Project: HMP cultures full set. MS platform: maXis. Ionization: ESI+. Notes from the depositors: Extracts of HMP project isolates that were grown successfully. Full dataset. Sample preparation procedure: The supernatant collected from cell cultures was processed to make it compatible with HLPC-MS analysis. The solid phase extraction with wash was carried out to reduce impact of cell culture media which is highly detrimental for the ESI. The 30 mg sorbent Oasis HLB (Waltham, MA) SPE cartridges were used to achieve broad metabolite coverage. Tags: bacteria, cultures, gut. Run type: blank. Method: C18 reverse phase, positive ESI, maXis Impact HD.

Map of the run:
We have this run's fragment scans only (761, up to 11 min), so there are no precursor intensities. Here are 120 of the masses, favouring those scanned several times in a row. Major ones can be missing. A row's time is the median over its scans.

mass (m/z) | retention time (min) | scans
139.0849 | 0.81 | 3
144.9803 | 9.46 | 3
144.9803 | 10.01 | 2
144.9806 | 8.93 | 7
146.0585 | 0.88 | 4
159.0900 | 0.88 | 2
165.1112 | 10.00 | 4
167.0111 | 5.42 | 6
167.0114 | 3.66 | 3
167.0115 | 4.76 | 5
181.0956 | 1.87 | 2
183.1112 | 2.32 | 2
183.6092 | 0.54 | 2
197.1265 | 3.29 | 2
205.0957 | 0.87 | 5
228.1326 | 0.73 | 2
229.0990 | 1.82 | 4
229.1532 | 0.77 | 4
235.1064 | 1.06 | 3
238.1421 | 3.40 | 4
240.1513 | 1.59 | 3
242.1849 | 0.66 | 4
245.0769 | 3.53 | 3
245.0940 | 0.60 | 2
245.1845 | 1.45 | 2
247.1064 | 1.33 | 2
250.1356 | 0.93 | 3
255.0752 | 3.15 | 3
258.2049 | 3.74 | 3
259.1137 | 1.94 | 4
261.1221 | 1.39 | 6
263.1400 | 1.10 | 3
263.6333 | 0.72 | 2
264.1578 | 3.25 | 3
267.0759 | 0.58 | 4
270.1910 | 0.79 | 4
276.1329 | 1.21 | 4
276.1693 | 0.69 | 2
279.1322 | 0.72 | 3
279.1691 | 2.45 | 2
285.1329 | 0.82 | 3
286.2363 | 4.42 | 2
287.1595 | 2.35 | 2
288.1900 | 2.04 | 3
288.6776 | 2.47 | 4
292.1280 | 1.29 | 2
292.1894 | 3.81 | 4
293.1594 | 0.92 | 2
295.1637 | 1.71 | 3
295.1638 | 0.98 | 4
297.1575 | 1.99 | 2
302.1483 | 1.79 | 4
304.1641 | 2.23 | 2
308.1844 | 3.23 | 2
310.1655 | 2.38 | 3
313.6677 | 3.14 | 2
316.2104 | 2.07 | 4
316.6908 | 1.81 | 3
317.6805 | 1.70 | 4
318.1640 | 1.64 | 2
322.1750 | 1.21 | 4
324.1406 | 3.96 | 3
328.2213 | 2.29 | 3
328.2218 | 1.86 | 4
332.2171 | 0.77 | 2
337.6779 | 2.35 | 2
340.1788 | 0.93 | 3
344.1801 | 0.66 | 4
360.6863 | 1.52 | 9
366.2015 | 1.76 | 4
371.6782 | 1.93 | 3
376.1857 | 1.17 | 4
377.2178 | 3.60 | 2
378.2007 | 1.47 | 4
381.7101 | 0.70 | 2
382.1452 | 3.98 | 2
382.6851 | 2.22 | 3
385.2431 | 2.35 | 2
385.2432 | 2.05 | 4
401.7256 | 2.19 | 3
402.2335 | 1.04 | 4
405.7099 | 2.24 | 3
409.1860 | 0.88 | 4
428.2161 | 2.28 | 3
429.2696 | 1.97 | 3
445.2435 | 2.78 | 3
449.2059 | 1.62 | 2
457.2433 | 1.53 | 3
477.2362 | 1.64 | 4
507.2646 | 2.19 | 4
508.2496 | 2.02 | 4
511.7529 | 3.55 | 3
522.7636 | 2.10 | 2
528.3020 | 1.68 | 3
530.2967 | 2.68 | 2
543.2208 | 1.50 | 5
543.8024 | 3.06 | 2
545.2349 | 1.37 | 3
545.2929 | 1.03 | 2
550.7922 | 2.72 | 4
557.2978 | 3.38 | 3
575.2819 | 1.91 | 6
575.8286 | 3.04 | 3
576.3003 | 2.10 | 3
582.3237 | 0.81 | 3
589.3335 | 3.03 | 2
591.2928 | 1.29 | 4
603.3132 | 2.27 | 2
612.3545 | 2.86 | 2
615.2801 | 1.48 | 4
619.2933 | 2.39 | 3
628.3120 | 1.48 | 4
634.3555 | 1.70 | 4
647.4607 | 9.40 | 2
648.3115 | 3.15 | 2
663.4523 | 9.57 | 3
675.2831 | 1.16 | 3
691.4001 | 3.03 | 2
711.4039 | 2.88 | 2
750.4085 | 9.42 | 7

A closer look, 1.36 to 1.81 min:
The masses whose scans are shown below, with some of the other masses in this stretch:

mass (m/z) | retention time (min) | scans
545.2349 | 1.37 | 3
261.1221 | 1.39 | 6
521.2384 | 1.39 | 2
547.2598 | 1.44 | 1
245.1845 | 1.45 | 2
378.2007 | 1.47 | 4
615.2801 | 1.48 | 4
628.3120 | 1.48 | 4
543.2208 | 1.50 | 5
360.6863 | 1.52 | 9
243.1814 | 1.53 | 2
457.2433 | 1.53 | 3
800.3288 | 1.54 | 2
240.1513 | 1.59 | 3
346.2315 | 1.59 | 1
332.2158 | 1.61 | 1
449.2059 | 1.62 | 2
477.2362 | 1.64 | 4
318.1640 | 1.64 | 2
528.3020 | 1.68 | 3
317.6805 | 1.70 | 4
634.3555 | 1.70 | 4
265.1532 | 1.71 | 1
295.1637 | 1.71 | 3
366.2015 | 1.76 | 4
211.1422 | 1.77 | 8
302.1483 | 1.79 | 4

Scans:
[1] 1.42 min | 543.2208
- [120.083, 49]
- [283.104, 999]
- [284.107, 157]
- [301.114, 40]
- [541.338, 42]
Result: Ion formula C28H32N4NaO6+; adduct and structure open. This scan alone may not settle the call.

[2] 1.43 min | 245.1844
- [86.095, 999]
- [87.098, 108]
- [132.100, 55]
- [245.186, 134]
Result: Ion C12H25N2O3+, likely [M+H]+ of C12H24N2O3; structure open. Likely class: Carboxylic acids and derivatives. This scan alone may not settle the call.
Peak formulas, by exact mass: m/z 245.186 C12H25N2O3+ precursor; m/z 86.095 C5H12N+ loss of C7H13NO3
Possible structures for C12H24N2O3 [M+H]+ (probability): Leucylleucine, CC(C)CC(N)C(=O)NC(CC(C)C)C(=O)O (12%); H-Leu-Ile-OH, CCC(C)C(NC(=O)C(N)CC(C)C)C(=O)O (8%); H-Ile-Leu-OH, CCC(C)C(N)C(=O)NC(CC(C)C)C(=O)O (3%); not listed (77%)

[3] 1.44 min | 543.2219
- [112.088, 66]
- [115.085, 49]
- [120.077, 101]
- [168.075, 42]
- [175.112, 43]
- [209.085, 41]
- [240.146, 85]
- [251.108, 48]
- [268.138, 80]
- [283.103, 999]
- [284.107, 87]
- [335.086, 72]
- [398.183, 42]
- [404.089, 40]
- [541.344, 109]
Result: Ion formula C28H32N4NaO6+; adduct and structure open. This scan alone may not settle the call.
Peak formulas, by exact mass: m/z 404.089 C21H14N3O6+; m/z 251.108 C17H15O2+; m/z 240.146 C13H19N3Na+; m/z 175.112 C12H15O+; m/z 115.085 C5H11N2O+

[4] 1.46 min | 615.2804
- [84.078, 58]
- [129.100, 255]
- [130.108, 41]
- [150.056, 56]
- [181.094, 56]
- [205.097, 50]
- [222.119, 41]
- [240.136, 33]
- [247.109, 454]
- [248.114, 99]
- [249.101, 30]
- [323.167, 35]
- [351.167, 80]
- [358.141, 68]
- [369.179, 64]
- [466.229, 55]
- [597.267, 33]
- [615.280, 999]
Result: Ion C26H43N6O9S+, likely [M+H]+ of C26H42N6O9S; structure open.
Peak formulas, by exact mass: m/z 615.280 C26H43N6O9S+ precursor; m/z 597.267 C26H41N6O8S+ loss of H2O; m/z 222.119 C6H16N5O4+; m/z 205.097 C11H13N2O2+
Possible structures for C26H42N6O9S [M+H]+ (probability): CSCCC(NC(=O)C1CCCN1C(=O)C(CCC(=O)O)NC(=O)C(CCCCN)NC(=O)C1CCC(=O)N1)C(=O)O (in silico) (23%); not listed (77%)

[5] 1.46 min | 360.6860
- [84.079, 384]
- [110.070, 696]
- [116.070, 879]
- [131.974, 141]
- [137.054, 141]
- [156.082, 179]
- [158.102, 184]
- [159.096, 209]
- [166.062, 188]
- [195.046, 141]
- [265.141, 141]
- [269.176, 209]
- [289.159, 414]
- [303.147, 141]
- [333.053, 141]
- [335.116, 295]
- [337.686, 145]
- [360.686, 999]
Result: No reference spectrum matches. Formula: undetermined. Fragments with one fitting formula: 116.070 C5H10NO2+.

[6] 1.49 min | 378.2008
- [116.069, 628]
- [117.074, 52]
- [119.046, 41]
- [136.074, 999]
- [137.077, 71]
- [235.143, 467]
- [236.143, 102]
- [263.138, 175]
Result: Likely Tyr-Val-Pro, CC(C)C(NC(=O)C(N)Cc1ccc(O)cc1)C(=O)N1CCCC1C(=O)O or a close isomer (C19H27N3O5, [M+H]+). Likely class: Carboxylic acids and derivatives.
Peak formulas, by exact mass: m/z 263.138 C14H19N2O3+ loss of C5H9NO2; m/z 236.143 C17H18N+; m/z 235.143 C13H19N2O2+ loss of C6H9NO3; m/z 136.074 C8H10NO+; m/z 116.069 C5H10NO2+

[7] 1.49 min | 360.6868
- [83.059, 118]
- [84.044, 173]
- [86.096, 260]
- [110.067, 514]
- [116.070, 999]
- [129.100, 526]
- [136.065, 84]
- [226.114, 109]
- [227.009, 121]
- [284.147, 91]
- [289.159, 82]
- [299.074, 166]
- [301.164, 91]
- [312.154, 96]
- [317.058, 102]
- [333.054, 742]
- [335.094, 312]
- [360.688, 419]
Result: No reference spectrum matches. Formula: undetermined. Fragments with one fitting formula: 116.070 C5H10NO2+, 86.096 C5H12N+, 84.044 C4H6NO+.

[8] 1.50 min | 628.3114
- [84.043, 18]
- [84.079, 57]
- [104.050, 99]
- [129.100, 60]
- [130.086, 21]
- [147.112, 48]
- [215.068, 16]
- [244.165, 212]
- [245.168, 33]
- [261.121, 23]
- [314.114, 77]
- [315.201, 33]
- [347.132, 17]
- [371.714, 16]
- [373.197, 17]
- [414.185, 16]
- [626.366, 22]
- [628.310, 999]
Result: Ion C27H46N7O8S+, likely [M+H]+ of C27H45N7O8S; structure open. Likely class: Polypeptides.
Peak formulas, by exact mass: m/z 628.310 C27H46N7O8S+ precursor; m/z 414.185 C18H28N3O8+; m/z 315.201 C14H27N4O4+; m/z 244.165 C11H22N3O3+; m/z 147.112 C6H15N2O2+; m/z 130.086 C6H12NO2+; m/z 104.050 C7H6N+; m/z 84.079 C5H10N+
Possible structures for C27H45N7O8S [M+H]+ (probability): CSCCC(NC(=O)C(C)NC(=O)C1CCC(=O)N1)C(=O)NC(C)C(=O)N1CCCC1C(=O)NC(CCCCN)C(=O)O (in silico) (20%); not listed (80%)

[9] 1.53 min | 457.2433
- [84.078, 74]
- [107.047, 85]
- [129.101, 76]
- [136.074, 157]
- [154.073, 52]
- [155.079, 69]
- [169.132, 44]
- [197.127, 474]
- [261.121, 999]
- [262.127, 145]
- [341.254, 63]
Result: [M+H]+ of C24H32N4O5; a weak lead is Mabetailiamide, CC(C)C1NC(=O)C2CCCN2C(=O)C(Cc2ccc(O)cc2)NC(=O)C2CCCN2C1=O or something close to it.
Peak formulas, by exact mass: m/z 261.121 C14H17N2O3+ loss of C10H16N2O2; m/z 197.127 C10H17N2O2+; m/z 169.132 C9H17N2O+; m/z 136.074 C6H8N4+•; m/z 129.101 C6H13N2O+

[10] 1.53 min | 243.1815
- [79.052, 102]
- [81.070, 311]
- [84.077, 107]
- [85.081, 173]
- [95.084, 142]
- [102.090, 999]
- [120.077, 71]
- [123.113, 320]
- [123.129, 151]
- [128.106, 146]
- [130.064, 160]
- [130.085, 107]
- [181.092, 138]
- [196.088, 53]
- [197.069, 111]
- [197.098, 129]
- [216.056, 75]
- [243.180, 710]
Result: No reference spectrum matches. Formula: undetermined. Fragments with one fitting formula: 81.070 C6H9+.

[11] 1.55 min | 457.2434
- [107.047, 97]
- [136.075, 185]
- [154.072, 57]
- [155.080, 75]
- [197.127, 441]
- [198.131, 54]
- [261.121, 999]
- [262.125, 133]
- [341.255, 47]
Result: [M+H]+ of C24H32N4O5; a weak lead is Mabetailiamide, CC(C)C1NC(=O)C2CCCN2C(=O)C(Cc2ccc(O)cc2)NC(=O)C2CCCN2C1=O or something close to it. Likely class: Carboxylic acids and derivatives.
Peak formulas, by exact mass: m/z 261.121 C14H17N2O3+ loss of C10H16N2O2; m/z 197.127 C10H17N2O2+; m/z 154.072 C4H12NO5+; m/z 136.075 C8H10NO+

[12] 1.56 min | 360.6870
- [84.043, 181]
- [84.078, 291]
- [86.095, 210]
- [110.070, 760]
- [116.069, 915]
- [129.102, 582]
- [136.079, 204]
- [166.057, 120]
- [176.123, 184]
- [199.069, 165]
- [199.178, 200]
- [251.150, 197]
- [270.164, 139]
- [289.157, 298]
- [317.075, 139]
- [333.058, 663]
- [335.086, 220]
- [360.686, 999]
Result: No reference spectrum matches. Formula: undetermined. Fragments with one fitting formula: 116.069 C5H10NO2+, 86.095 C5H12N+.

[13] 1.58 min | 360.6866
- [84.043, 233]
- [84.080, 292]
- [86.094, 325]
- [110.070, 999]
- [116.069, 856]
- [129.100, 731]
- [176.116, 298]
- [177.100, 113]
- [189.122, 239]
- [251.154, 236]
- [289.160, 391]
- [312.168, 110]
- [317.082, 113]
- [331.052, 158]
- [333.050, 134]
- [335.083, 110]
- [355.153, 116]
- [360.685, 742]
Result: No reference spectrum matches. Formula: undetermined. Fragments with one fitting formula: 84.080 C5H10N+.

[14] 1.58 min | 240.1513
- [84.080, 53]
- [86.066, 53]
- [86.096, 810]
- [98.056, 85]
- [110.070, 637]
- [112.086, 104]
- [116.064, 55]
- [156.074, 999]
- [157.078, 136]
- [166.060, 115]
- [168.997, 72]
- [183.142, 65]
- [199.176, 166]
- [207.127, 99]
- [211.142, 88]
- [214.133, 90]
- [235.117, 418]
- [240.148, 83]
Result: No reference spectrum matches. Formula: undetermined. Fragments with one fitting formula: 86.096 C5H12N+, 84.080 C5H10N+.

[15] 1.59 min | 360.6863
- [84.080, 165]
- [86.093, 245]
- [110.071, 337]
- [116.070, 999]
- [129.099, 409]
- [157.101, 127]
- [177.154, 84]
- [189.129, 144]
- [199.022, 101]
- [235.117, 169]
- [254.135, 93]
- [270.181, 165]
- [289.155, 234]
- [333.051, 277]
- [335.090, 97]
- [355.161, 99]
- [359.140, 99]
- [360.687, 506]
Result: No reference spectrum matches. Formula: undetermined. Fragments with one fitting formula: 157.101 C12H13+, 116.070 C5H10NO2+, 84.080 C5H10N+.

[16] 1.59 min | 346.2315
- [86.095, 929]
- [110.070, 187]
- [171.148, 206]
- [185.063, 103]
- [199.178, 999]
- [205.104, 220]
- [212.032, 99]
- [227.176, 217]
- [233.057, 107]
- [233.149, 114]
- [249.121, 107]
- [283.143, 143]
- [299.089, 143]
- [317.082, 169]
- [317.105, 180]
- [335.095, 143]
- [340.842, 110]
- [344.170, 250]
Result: Ion formula probably C16H32N3O5+. This scan alone may not settle the call.

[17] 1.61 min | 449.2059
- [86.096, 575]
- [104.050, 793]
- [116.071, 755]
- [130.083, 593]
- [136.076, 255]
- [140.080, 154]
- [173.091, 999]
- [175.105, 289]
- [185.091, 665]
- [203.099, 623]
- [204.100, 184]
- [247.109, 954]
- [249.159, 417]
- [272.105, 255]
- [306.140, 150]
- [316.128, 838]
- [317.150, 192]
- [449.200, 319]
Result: Ion C18H33N4O7S+, likely [M+H]+ of C18H32N4O7S; structure open.
Peak formulas, by exact mass: m/z 449.200 C18H33N4O7S+ precursor; m/z 316.128 C16H18N3O4+; m/z 272.105 C11H18N3O3S+ loss of C7H15NO4; m/z 249.159 C14H21N2O2+; m/z 247.109 C10H19N2O3S+; m/z 185.091 C8H13N2O3+; m/z 173.091 C7H13N2O3+; m/z 136.076 C8H10NO+; m/z 116.071 C5H10NO2+; m/z 104.050 C7H6N+; m/z 86.096 C5H12N+
Possible structures for C18H32N4O7S [M+H]+ (probability): CSCCC(NC(=O)C(NC(=O)C(N)C(C)O)C(C)O)C(=O)N1CCCC1C(=O)O (37%); not listed (63%)

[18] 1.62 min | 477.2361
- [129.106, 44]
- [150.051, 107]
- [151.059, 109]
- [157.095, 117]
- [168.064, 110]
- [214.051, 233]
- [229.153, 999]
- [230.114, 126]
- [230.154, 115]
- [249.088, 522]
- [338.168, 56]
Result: Ion C20H37N4O7S+, likely [M+H]+ of C20H36N4O7S; structure open.
Peak formulas, by exact mass: m/z 338.168 C16H24N3O5+; m/z 229.153 C11H21N2O3+; m/z 168.064 C8H10NO3+; m/z 151.059 C5H11O5+; m/z 150.051 C3H8N3O4+
Possible structures for C20H36N4O7S [M+H]+ (probability): CCC(C)C(NC(=O)C1CCCN1C(=O)C(CCS(C)=O)NC(=O)C(N)C(C)O)C(=O)O (in silico) (8%); CC(C)CC(NC(=O)C1CCCN1C(=O)C(CCS(C)=O)NC(=O)C(N)C(C)O)C(=O)O (in silico) (3%); not listed (89%)

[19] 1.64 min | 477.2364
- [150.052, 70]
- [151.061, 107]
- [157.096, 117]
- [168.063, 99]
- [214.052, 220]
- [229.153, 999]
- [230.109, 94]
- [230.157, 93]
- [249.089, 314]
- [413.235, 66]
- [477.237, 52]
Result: Ion C20H37N4O7S+, likely [M+H]+ of C20H36N4O7S; structure open. Likely class: Polypeptides.
Peak formulas, by exact mass: m/z 477.237 C20H37N4O7S+ precursor; m/z 413.235 C19H33N4O6+ loss of CH4OS; m/z 229.153 C11H21N2O3+; m/z 214.052 C9H12NO3S+; m/z 157.096 C7H13N2O2+; m/z 151.061 C6H7N4O+
Possible structures for C20H36N4O7S [M+H]+ (probability): CCC(C)C(NC(=O)C1CCCN1C(=O)C(CCS(C)=O)NC(=O)C(N)C(C)O)C(=O)O (in silico) (8%); CC(C)CC(NC(=O)C1CCCN1C(=O)C(CCS(C)=O)NC(=O)C(N)C(C)O)C(=O)O (in silico) (3%); not listed (89%)

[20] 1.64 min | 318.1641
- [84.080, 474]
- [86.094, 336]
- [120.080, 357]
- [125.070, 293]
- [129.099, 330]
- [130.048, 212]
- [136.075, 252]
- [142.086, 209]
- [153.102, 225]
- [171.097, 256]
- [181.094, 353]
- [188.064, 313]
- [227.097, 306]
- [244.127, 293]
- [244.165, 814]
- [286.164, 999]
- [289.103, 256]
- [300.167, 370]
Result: Ion formula probably C13H24N3O6+. This scan alone may not settle the call.

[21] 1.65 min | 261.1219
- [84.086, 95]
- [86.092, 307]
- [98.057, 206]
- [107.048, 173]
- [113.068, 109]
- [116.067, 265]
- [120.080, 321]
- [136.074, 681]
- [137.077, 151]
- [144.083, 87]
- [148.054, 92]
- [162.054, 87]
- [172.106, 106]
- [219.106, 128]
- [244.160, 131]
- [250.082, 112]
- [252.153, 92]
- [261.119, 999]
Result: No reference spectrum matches. Formula: undetermined.

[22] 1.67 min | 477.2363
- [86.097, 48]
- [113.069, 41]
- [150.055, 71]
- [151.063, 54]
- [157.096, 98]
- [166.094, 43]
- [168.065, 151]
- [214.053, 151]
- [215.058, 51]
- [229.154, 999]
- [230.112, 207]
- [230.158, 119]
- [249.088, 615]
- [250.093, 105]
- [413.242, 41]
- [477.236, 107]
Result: Ion C20H37N4O7S+, likely [M+H]+ of C20H36N4O7S; structure open.
Peak formulas, by exact mass: m/z 477.236 C20H37N4O7S+ precursor; m/z 230.112 C9H16N3O4+; m/z 229.154 C11H21N2O3+; m/z 214.053 C9H12NO3S+; m/z 168.065 C8H10NO3+; m/z 157.096 C7H13N2O2+; m/z 150.055 C8H8NO2+; m/z 113.069 C5H9N2O+; m/z 86.097 C5H12N+

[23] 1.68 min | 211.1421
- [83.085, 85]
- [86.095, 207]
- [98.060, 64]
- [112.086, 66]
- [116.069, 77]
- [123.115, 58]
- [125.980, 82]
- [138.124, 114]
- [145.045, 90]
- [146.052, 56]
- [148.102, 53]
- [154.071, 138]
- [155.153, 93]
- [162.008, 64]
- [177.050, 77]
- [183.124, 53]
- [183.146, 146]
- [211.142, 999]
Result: Ion formula C11H19N2O2+; adduct and structure open. This scan alone may not settle the call.

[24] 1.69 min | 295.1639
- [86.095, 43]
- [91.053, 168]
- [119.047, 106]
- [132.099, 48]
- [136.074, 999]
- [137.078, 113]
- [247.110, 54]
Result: Ion C15H23N2O4+, likely [M+H]+ of C15H22N2O4; structure open. This scan alone may not settle the call.
Peak formulas, by exact mass: m/z 136.074 C8H10NO+ loss of C7H13NO3; m/z 86.095 C5H12N+
Possible structures for C15H22N2O4 [M+H]+ (probability): H-Tyr-Leu-OH, CC(C)CC(NC(=O)C(N)Cc1ccc(O)cc1)C(=O)O (8%); H-Tyr-Ile-OH, CCC(C)C(NC(=O)C(N)Cc1ccc(O)cc1)C(=O)O (6%); not listed (86%)

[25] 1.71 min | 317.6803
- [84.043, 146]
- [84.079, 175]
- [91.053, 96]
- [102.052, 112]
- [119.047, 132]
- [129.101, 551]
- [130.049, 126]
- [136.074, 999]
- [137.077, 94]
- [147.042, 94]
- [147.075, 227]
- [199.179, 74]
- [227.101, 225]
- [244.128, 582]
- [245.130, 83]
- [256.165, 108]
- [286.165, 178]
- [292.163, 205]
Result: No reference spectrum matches. Formula: undetermined. Fragments with one fitting formula: 84.079 C5H10N+.

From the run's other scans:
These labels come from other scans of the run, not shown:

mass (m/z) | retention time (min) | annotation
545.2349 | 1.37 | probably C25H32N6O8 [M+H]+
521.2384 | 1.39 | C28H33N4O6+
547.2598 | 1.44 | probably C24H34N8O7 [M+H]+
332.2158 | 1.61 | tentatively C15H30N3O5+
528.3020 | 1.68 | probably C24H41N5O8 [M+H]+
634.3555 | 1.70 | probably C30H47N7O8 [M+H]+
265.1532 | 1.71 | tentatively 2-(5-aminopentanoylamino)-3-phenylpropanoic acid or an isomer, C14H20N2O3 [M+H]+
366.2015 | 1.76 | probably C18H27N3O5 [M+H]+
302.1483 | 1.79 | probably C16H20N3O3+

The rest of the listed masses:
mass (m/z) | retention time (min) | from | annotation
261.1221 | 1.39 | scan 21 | unassigned
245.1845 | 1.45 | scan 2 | probably C12H24N2O3 [M+H]+
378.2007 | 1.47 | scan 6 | likely Tyr-Val-Pro or an isomer, C19H27N3O5 [M+H]+
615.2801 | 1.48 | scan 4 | probably C26H42N6O9S [M+H]+
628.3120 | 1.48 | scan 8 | probably C27H45N7O8S [M+H]+
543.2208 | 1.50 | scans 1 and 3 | probably C28H32N4NaO6+
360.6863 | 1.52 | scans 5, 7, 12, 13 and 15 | unassigned
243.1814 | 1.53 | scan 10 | unassigned
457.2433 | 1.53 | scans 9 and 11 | tentatively Mabetailiamide or an isomer, C24H32N4O5 [M+H]+
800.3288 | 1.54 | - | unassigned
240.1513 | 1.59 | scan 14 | unassigned
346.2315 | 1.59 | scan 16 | tentatively C16H32N3O5+
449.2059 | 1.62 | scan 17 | probably C18H32N4O7S [M+H]+
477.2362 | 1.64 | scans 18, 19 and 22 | probably C20H36N4O7S [M+H]+
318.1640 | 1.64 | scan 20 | tentatively C13H24N3O6+
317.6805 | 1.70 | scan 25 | unassigned
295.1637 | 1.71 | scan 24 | probably C15H22N2O4 [M+H]+
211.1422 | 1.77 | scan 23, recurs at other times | probably C11H19N2O2+ (perhaps background, or a peak's tail)